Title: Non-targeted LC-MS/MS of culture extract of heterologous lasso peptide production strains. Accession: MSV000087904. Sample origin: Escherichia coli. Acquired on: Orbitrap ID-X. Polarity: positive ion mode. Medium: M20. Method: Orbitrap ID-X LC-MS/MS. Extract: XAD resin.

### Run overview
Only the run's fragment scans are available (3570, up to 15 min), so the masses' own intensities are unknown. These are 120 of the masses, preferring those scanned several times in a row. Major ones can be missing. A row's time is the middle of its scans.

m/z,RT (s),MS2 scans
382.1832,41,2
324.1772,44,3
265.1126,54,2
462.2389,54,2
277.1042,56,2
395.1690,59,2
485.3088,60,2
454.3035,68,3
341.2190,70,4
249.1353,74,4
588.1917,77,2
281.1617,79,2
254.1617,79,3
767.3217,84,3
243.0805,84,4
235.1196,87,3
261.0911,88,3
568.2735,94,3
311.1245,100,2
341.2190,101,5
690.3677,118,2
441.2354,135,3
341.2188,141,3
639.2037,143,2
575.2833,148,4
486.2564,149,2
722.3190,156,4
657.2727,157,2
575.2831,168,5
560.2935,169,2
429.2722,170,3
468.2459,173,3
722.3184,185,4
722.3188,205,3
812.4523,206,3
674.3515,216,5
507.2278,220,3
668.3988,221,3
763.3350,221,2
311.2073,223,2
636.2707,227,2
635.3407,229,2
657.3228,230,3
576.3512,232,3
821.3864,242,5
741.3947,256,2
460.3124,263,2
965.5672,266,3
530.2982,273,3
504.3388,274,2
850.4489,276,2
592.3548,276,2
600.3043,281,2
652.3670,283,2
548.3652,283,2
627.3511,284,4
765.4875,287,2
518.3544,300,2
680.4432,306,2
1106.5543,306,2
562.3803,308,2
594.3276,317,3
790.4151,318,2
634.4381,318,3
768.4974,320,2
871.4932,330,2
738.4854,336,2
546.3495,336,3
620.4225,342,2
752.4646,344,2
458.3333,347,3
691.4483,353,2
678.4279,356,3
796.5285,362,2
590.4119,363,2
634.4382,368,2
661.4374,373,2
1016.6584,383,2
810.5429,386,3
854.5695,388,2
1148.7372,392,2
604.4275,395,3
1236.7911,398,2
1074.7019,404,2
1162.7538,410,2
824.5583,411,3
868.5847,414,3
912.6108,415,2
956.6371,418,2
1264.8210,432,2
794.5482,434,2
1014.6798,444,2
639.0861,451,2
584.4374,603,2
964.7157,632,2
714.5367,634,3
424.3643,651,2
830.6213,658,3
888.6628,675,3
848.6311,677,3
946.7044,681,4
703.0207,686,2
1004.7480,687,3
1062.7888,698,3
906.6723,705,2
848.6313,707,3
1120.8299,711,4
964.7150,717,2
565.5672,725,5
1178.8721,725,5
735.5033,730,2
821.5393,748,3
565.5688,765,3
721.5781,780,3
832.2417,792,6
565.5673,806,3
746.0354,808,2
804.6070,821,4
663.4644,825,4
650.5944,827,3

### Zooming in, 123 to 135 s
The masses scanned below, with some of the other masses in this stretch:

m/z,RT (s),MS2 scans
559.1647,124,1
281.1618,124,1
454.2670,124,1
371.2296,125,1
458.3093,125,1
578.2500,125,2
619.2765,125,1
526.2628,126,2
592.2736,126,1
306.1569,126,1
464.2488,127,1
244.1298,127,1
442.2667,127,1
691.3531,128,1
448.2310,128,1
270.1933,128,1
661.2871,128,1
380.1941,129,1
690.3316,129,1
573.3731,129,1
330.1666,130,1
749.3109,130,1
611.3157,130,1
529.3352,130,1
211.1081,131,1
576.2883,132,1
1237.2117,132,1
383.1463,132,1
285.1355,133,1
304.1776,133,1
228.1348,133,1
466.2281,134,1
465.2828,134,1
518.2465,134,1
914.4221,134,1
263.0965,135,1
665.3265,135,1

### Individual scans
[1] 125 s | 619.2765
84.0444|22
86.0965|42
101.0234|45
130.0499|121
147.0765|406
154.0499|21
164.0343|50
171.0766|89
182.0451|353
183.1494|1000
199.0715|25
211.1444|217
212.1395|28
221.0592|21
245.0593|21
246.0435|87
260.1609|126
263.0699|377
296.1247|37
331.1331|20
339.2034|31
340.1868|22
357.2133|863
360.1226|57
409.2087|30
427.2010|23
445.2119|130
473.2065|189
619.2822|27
Ion formula probably C25H43N6O10S+. (p = 0.56).
Assigned peaks:
- 86.0965 C5H12N+
- 101.0234 C4H5O3+
- 130.0499 C5H8NO3+
- 147.0765 C5H11N2O3+
- 164.0343 C8H6NO3+
- 171.0766 C7H11N2O3+
- 182.0451 C8H8NO4+
- 183.1494 C10H19N2O+
- 211.1444 C11H19N2O2+
- 246.0435 C9H12NO5S+
- 260.1609 C11H22N3O4+
- 360.1226 C14H22N3O6S+
- 473.2065 C20H33N4O7S+
- 619.2822 C25H43N6O10S+ precursor

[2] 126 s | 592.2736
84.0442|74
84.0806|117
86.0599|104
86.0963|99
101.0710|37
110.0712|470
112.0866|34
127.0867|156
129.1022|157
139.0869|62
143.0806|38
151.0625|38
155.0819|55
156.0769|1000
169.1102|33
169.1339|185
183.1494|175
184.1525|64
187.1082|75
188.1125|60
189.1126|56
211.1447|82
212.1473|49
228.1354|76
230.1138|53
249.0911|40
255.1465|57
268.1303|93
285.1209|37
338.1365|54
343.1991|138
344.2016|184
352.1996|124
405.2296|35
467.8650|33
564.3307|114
Likely formula C26H37N7O9 ([M+H]+, ion C26H38N7O9+). (p = 0.89). Likely class: Polypeptides.
Possible structures for C26H37N7O9 [M+H]+ (probability):
- CC(C)C(NC(=O)C1CCCN1C(=O)C(CCC(=O)O)NC(=O)C1CCC(=O)N1)C(=O)NC(Cc1cnc[nH]1)C(=O)O (in silico) 17%
- none of these 83%
Assigned peaks:
- 84.0442 C4H6NO+
- 84.0806 C5H10N+
- 86.0599 C4H8NO+
- 86.0963 C5H12N+
- 110.0712 C5H8N3+
- 127.0867 C6H11N2O+
- 129.1022 C6H13N2O+
- 139.0869 C7H11N2O+
- 155.0819 C7H11N2O2+
- 156.0769 C6H10N3O2+
- 169.1339 C9H17N2O+
- 183.1494 C10H19N2O+
- 187.1082 C8H15N2O3+
- 211.1447 C11H19N2O2+
- 230.1138 C9H16N3O4+
- 338.1365 C16H16N7O2+

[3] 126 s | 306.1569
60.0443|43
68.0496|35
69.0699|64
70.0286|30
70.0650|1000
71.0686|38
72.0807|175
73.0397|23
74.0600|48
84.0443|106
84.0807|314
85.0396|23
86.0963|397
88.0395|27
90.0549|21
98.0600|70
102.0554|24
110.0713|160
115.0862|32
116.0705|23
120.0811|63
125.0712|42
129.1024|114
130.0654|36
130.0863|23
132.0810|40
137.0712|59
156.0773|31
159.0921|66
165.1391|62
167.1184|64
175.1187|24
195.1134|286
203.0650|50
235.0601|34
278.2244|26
Ion formula probably C14H20N5O3+. A better scan would help confirm this. (p = 0.63).
Assigned peaks:
- 60.0443 C2H6NO+
- 69.0699 C5H9+
- 70.0650 C4H8N+
- 72.0807 C4H10N+
- 74.0600 C3H8NO+
- 84.0443 C4H6NO+
- 84.0807 C5H10N+
- 86.0963 C5H12N+
- 98.0600 C5H8NO+
- 110.0713 C5H8N3+
- 120.0811 C8H10N+
- 125.0712 C6H9N2O+
- 129.1024 C6H13N2O+
- 137.0712 C7H9N2O+
- 159.0921 C10H11N2+
- 165.1391 C10H17N2+
- 167.1184 C9H15N2O+
- 195.1134 C10H15N2O2+

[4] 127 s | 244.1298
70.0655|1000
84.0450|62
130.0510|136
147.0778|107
Likely Pro-Gln, NC(=O)CCC(NC(=O)C1CCCN1)C(=O)O or a close isomer (C10H17N3O4, [M+H]+). (p = 0.86). Likely class: Carboxylic acids and derivatives.
Possible structures for C10H17N3O4 [M+H]+ (probability):
- Pro-Gln, NC(=O)CCC(NC(=O)C1CCCN1)C(=O)O 41%
- none of these 59%
Assigned peaks:
- 70.0655 C4H8N+
- 84.0450 C4H6NO+

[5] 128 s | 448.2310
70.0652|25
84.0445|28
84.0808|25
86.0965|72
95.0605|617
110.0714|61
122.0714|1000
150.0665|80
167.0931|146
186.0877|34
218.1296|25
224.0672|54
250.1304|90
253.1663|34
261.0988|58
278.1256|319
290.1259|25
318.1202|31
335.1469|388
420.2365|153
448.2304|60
Losses from the precursor: CO to 420.2365. Small ions: 167.0931 C7H11N4O+, 122.0714 C6H8N3+, 110.0714 C5H8N3+, 95.0605 C5H7N2+, 86.0965 C5H12N+. No confident formula. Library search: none.

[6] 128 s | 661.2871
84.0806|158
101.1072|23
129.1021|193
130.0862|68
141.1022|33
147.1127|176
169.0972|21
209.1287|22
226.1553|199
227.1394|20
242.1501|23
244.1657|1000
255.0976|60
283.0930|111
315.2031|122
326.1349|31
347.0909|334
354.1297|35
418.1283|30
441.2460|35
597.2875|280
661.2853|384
Likely formula C27H44N6O11S ([M+H]+, ion C27H45N6O11S+). (p = 0.84). Likely class: Polypeptides.
Assigned peaks:
- 84.0806 C5H10N+
- 129.1021 C6H13N2O+
- 130.0862 C6H12NO2+
- 147.1127 C6H15N2O2+
- 226.1553 C11H20N3O2+
- 244.1657 C11H22N3O3+
- 255.0976 C11H15N2O5+
- 315.2031 C14H27N4O4+
- 597.2875 C26H41N6O10+ (CH4OS lost)
- 661.2853 C27H45N6O11S+ precursor

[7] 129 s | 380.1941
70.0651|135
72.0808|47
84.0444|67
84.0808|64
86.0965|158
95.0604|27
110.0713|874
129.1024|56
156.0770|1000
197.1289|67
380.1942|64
Ion formula probably C17H26N5O5+. (p = 0.84).
Assigned peaks:
- 70.0651 C4H8N+
- 72.0808 C4H10N+
- 84.0444 C4H6NO+
- 84.0808 C5H10N+
- 86.0965 C5H12N+
- 110.0713 C5H8N3+
- 129.1024 C6H13N2O+
- 156.0770 C6H10N3O2+
- 197.1289 C10H17N2O2+
- 380.1942 C17H26N5O5+ precursor

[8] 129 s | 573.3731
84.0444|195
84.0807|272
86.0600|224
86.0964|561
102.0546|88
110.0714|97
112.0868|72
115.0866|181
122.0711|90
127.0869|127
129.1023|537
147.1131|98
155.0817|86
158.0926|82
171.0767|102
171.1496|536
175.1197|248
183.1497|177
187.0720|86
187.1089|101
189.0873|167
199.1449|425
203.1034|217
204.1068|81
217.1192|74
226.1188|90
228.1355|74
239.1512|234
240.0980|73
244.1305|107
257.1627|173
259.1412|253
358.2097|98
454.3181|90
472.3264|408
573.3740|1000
Small ions: 171.1496 C9H19N2O+, 171.0767 C7H11N2O3+, 158.0926 C6H12N3O2+, 155.0817 C7H11N2O2+, 147.1131 C6H15N2O2+, 129.1023 C6H13N2O+, 127.0869 C6H11N2O+, 122.0711 C6H8N3+, 115.0866 C5H11N2O+, 112.0868 C5H10N3+, 110.0714 C5H8N3+, 102.0546 C4H8NO2+, 86.0964 C5H12N+, 86.0600 C4H8NO+, 84.0807 C5H10N+, 84.0444 C4H6NO+. Commonly read as 110.0714 (histidine immonium), 86.0964 (leucine or isoleucine immonium), 84.0807 (lysine or pipecolate immonium), though other structures fit. No confident formula. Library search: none.

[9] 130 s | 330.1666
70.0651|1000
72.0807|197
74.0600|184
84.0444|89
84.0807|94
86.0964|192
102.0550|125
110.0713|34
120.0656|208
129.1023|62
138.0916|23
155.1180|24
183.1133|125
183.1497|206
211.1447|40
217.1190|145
Likely formula C14H23N3O6 ([M+H]+, ion C14H24N3O6+). (p = 0.84).
Assigned peaks:
- 70.0651 C4H8N+
- 72.0807 C4H10N+
- 74.0600 C3H8NO+
- 84.0444 C4H6NO+
- 84.0807 C5H10N+
- 86.0964 C5H12N+
- 102.0550 C4H8NO2+
- 120.0656 C4H10NO3+
- 129.1023 C6H13N2O+
- 183.1133 C9H15N2O2+
- 183.1497 C10H19N2O+
- 211.1447 C11H19N2O2+
- 217.1190 C9H17N2O4+

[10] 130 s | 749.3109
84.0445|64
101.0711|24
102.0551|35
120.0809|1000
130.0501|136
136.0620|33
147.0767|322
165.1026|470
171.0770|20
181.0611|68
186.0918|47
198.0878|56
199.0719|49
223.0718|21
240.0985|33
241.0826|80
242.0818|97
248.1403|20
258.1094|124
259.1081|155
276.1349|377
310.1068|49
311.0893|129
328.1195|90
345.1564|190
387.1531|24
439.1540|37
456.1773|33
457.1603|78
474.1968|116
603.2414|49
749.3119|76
Likely formula C32H44N8O13 ([M+H]+, ion C32H45N8O13+). (p = 0.88).
Possible structures (probability):
- C=C(NC(=O)C(CCC(N)=O)NC(=O)C(N)Cc1ccccc1)C(=O)NC(CCC(=O)O)C(=O)NC(CCC(=O)O)C(=O)NC(CCC(N)=O)C(=O)O as [M+H]+ (in silico) 16%
- NC(=O)CCC(NC(=O)C(CCC(=O)O)NC(=O)C(CCC(=O)O)NC(=O)C(CO)NC(=O)C(CCC(N)=O)NC(=O)C(N)Cc1ccccc1)C(=O)O as [M+H-H2O]+ 10%
- none of these 74%
Assigned peaks:
- 84.0445 C4H6NO+
- 120.0809 C8H10N+
- 130.0501 C5H8NO3+
- 147.0767 C5H11N2O3+
- 165.1026 C9H13N2O+
- 181.0611 C8H9N2O3+
- 186.0918 C12H12NO+
- 198.0878 C8H12N3O3+
- 242.0818 C14H12NO3+
- 259.1081 C14H15N2O3+
- 276.1349 C14H18N3O3+
- 310.1068 C18H16NO4+
- 311.0893 C14H11N6O3+
- 328.1195 C19H14N5O+
- 457.1603 C23H25N2O8+
- 603.2414 C27H35N6O10+
- 749.3119 C32H45N8O13+ precursor

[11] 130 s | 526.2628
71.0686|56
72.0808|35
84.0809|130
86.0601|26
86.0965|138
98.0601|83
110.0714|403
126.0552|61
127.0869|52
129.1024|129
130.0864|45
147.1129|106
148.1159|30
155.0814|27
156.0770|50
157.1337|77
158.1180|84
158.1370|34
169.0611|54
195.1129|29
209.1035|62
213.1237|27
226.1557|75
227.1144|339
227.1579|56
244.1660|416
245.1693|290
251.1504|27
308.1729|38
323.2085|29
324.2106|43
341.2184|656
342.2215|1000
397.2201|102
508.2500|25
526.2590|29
Tentatively CC(C)CC(NC(=O)CNC(=O)C(N)CCC(=O)O)C(=O)NC(Cc1cnc[nH]1)C(=O)NC(C)C(=O)O or a related isomer (C22H35N7O8, [M+H]+). (p = 0.51).
Possible structures for C22H35N7O8 [M+H]+ (probability):
- CC(C)CC(NC(=O)CNC(=O)C(N)CCC(=O)O)C(=O)NC(Cc1cnc[nH]1)C(=O)NC(C)C(=O)O 10%
- none of these 90%
Assigned peaks:
- 84.0809 C5H10N+
- 86.0965 C5H12N+
- 98.0601 C5H8NO+
- 110.0714 C5H8N3+
- 126.0552 C6H8NO2+
- 127.0869 C6H11N2O+
- 129.1024 C6H13N2O+
- 130.0864 C6H12NO2+
- 147.1129 C6H15N2O2+
- 156.0770 C6H10N3O2+
- 157.1337 C8H17N2O+
- 158.1180 C8H16NO2+
- 169.0611 C7H9N2O3+
- 209.1035 C9H13N4O2+
- 226.1557 C11H20N3O2+
- 227.1144 C9H15N4O3+
- 244.1660 C11H22N3O3+
- 397.2201 C17H29N6O5+
- 526.2590 C22H36N7O8+ precursor

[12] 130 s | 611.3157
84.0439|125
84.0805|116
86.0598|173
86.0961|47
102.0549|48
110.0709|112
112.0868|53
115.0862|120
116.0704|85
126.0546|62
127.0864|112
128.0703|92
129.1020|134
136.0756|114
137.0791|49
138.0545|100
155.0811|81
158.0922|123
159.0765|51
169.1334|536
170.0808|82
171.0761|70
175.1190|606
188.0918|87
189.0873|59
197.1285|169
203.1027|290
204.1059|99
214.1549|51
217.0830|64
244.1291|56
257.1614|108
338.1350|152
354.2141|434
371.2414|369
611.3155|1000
Small ions: 171.0761 C7H11N2O3+, 169.1334 C9H17N2O+, 159.0765 C6H11N2O3+, 158.0922 C6H12N3O2+, 136.0756 C8H10NO+, 129.1020 C6H13N2O+, 128.0703 C6H10NO2+, 127.0864 C6H11N2O+, 116.0704 C5H10NO2+, 115.0862 C5H11N2O+, 112.0868 C5H10N3+, 110.0709 C5H8N3+, 102.0549 C4H8NO2+, 86.0961 C5H12N+, 86.0598 C4H8NO+, 84.0805 C5H10N+, 84.0439 C4H6NO+. Commonly read as 136.0756 (tyrosine immonium), 110.0709 (histidine immonium), 84.0805 (lysine or pipecolate immonium), though other structures fit. No confident formula. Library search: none.

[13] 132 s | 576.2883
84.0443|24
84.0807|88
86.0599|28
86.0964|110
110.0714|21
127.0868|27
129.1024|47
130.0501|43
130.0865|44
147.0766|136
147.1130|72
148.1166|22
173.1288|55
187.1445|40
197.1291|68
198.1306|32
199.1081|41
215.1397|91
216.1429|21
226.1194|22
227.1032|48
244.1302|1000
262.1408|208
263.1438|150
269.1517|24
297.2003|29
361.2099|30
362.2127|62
Small ions: 173.1288 C8H17N2O2+, 147.1130 C6H15N2O2+, 147.0766 C5H11N2O3+, 86.0964 C5H12N+, 84.0807 C5H10N+. No confident formula. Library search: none.

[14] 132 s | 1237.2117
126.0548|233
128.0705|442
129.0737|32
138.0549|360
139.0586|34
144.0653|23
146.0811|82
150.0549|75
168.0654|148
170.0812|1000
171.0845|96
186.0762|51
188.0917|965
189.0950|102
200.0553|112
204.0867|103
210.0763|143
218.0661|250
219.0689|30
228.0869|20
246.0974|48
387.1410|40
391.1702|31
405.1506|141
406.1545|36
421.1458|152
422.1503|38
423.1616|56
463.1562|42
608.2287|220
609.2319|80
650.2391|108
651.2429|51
Small ions: 170.0812 C8H12NO3+, 168.0654 C8H10NO3+, 146.0811 C6H12NO3+, 138.0549 C7H8NO2+, 128.0705 C6H10NO2+, 126.0548 C6H8NO2+. No confident formula. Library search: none.

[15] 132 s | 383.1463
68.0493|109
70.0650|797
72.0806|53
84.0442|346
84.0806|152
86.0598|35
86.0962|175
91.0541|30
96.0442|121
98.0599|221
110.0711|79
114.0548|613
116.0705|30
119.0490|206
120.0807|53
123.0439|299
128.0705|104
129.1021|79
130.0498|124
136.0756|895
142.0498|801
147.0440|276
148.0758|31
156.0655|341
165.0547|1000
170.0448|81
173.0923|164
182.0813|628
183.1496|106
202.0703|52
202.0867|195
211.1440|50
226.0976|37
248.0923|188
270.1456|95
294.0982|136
Small ions: 173.0923 C7H13N2O3+, 156.0655 C7H10NO3+, 142.0498 C6H8NO3+, 136.0756 C8H10NO+, 130.0498 C5H8NO3+, 129.1021 C6H13N2O+, 128.0705 C6H10NO2+, 123.0439 C7H7O2+, 120.0807 C8H10N+, 114.0548 C5H8NO2+, 110.0711 C5H8N3+, 98.0599 C5H8NO+, 96.0442 C5H6NO+, 86.0962 C5H12N+, 84.0806 C5H10N+, 84.0442 C4H6NO+, 72.0806 C4H10N+, 70.0650 C4H8N+, 68.0493 C4H6N+. Commonly read as 136.0756 (tyrosine immonium), 86.0962 (leucine or isoleucine immonium), 84.0806 (lysine or pipecolate immonium), though other structures fit. Tentative formulas, best first: C17H23N2O8+ 0.35; C18H27N2O3S2+ 0.08. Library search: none.

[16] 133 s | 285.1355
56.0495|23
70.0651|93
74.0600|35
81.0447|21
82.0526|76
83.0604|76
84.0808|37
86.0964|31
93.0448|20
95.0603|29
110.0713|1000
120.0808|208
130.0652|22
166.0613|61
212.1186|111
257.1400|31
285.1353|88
Tentatively CYCLO(-HIS-PHE), O=C1NC(Cc2cnc[nH]2)C(=O)NC1Cc1ccccc1 or a related isomer (C15H16N4O2, [M+H]+). (p = 0.66). Likely class: Carboxylic acids and derivatives.
Assigned peaks:
- 70.0651 C4H8N+
- 83.0604 C4H7N2+
- 110.0713 C5H8N3+
- 120.0808 C8H10N+
- 166.0613 C7H8N3O2+
- 212.1186 C13H14N3+ (C2H3NO2 lost)
- 285.1353 C15H17N4O2+ precursor

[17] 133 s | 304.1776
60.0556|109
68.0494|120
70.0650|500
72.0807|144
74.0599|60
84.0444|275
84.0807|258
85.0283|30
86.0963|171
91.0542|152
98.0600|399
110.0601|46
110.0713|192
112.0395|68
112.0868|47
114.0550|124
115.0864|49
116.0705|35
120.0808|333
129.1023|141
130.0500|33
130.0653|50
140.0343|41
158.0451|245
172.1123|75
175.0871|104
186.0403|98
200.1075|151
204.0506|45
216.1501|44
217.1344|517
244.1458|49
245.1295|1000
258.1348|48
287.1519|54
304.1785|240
Tentatively N=C(N)NCCCC1NC(=O)C(Cc2ccccc2)NC1=O or a related isomer (C15H21N5O2, [M+H]+). (p = 0.52). Likely class: Carboxylic acids and derivatives.
Assigned peaks:
- 68.0494 C4H6N+
- 70.0650 C4H8N+
- 72.0807 C4H10N+
- 74.0599 C3H8NO+
- 84.0444 C4H6NO+
- 84.0807 C5H10N+
- 86.0963 C5H12N+
- 91.0542 C7H7+
- 98.0600 C5H8NO+
- 110.0601 C6H8NO+
- 110.0713 C5H8N3+
- 112.0395 C5H6NO2+
- 112.0868 C5H10N3+
- 114.0550 C5H8NO2+
- 115.0864 C5H11N2O+
- 120.0808 C8H10N+
- 129.1023 C6H13N2O+
- 130.0653 C9H8N+
- 172.1123 C12H14N+
- 175.0871 C10H11N2O+
- 200.1075 C13H14NO+
- 216.1501 C13H18N3+ (C2H4N2O2 lost)
- 217.1344 C13H17N2O+ (C2H5N3O lost)
- 245.1295 C14H17N2O2+ (CH5N3 lost)
- 258.1348 C13H16N5O+ (C2H6O lost)
- 304.1785 C15H22N5O2+ precursor

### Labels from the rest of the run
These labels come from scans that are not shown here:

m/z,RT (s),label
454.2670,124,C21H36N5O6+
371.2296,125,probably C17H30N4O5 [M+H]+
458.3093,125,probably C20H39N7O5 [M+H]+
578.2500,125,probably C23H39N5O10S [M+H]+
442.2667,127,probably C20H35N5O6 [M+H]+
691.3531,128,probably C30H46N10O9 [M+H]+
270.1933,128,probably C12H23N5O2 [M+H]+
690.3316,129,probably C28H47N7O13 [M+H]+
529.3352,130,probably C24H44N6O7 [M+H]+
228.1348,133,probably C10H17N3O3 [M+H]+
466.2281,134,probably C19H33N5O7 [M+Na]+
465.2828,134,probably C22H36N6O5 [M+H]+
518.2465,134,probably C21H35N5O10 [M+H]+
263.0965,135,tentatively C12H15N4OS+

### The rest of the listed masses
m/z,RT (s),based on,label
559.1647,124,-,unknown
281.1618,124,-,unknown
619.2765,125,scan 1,tentatively C25H43N6O10S+
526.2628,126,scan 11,"tentatively CC(C)CC(NC(=O)CNC(=O)C(N)CCC(=O)O)C(=O)NC(Cc1cnc[nH]1)C(=O)NC(C)C(=O)O or an isomer, C22H35N7O8 [M+H]+"
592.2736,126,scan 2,probably C26H37N7O9 [M+H]+
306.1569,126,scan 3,tentatively C14H20N5O3+
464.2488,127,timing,probably [M+Na]+ of the molecule that gives 442.2667 (C20H35N5O6)
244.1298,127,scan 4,"likely Pro-Gln or an isomer, C10H17N3O4 [M+H]+"
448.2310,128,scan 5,unknown
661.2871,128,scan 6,probably C27H44N6O11S [M+H]+
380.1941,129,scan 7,tentatively C17H26N5O5+
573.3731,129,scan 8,unknown
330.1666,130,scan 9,probably C14H23N3O6 [M+H]+
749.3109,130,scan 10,probably C32H44N8O13 [M+H]+
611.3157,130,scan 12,unknown
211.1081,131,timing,probably [M+H-NH3]+ of the molecule that gives 228.1348 (C10H17N3O3)
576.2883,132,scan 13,unknown
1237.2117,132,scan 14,unknown
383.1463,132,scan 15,unknown
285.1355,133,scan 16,"tentatively CYCLO(-HIS-PHE) or an isomer, C15H16N4O2 [M+H]+"
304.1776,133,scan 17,"tentatively N=C(N)NCCCC1NC(=O)C(Cc2ccccc2)NC1=O or an isomer, C15H21N5O2 [M+H]+"
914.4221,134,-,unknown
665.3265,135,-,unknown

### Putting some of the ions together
- At 127 s, 2 masses probably come from one molecule, C20H35N5O6: 442.2667 [M+H]+ and 464.2488 [M+Na]+.
- At 133 s, 2 masses probably come from one molecule, C10H17N3O3: 228.1348 [M+H]+ and 211.1081 [M+H-NH3]+.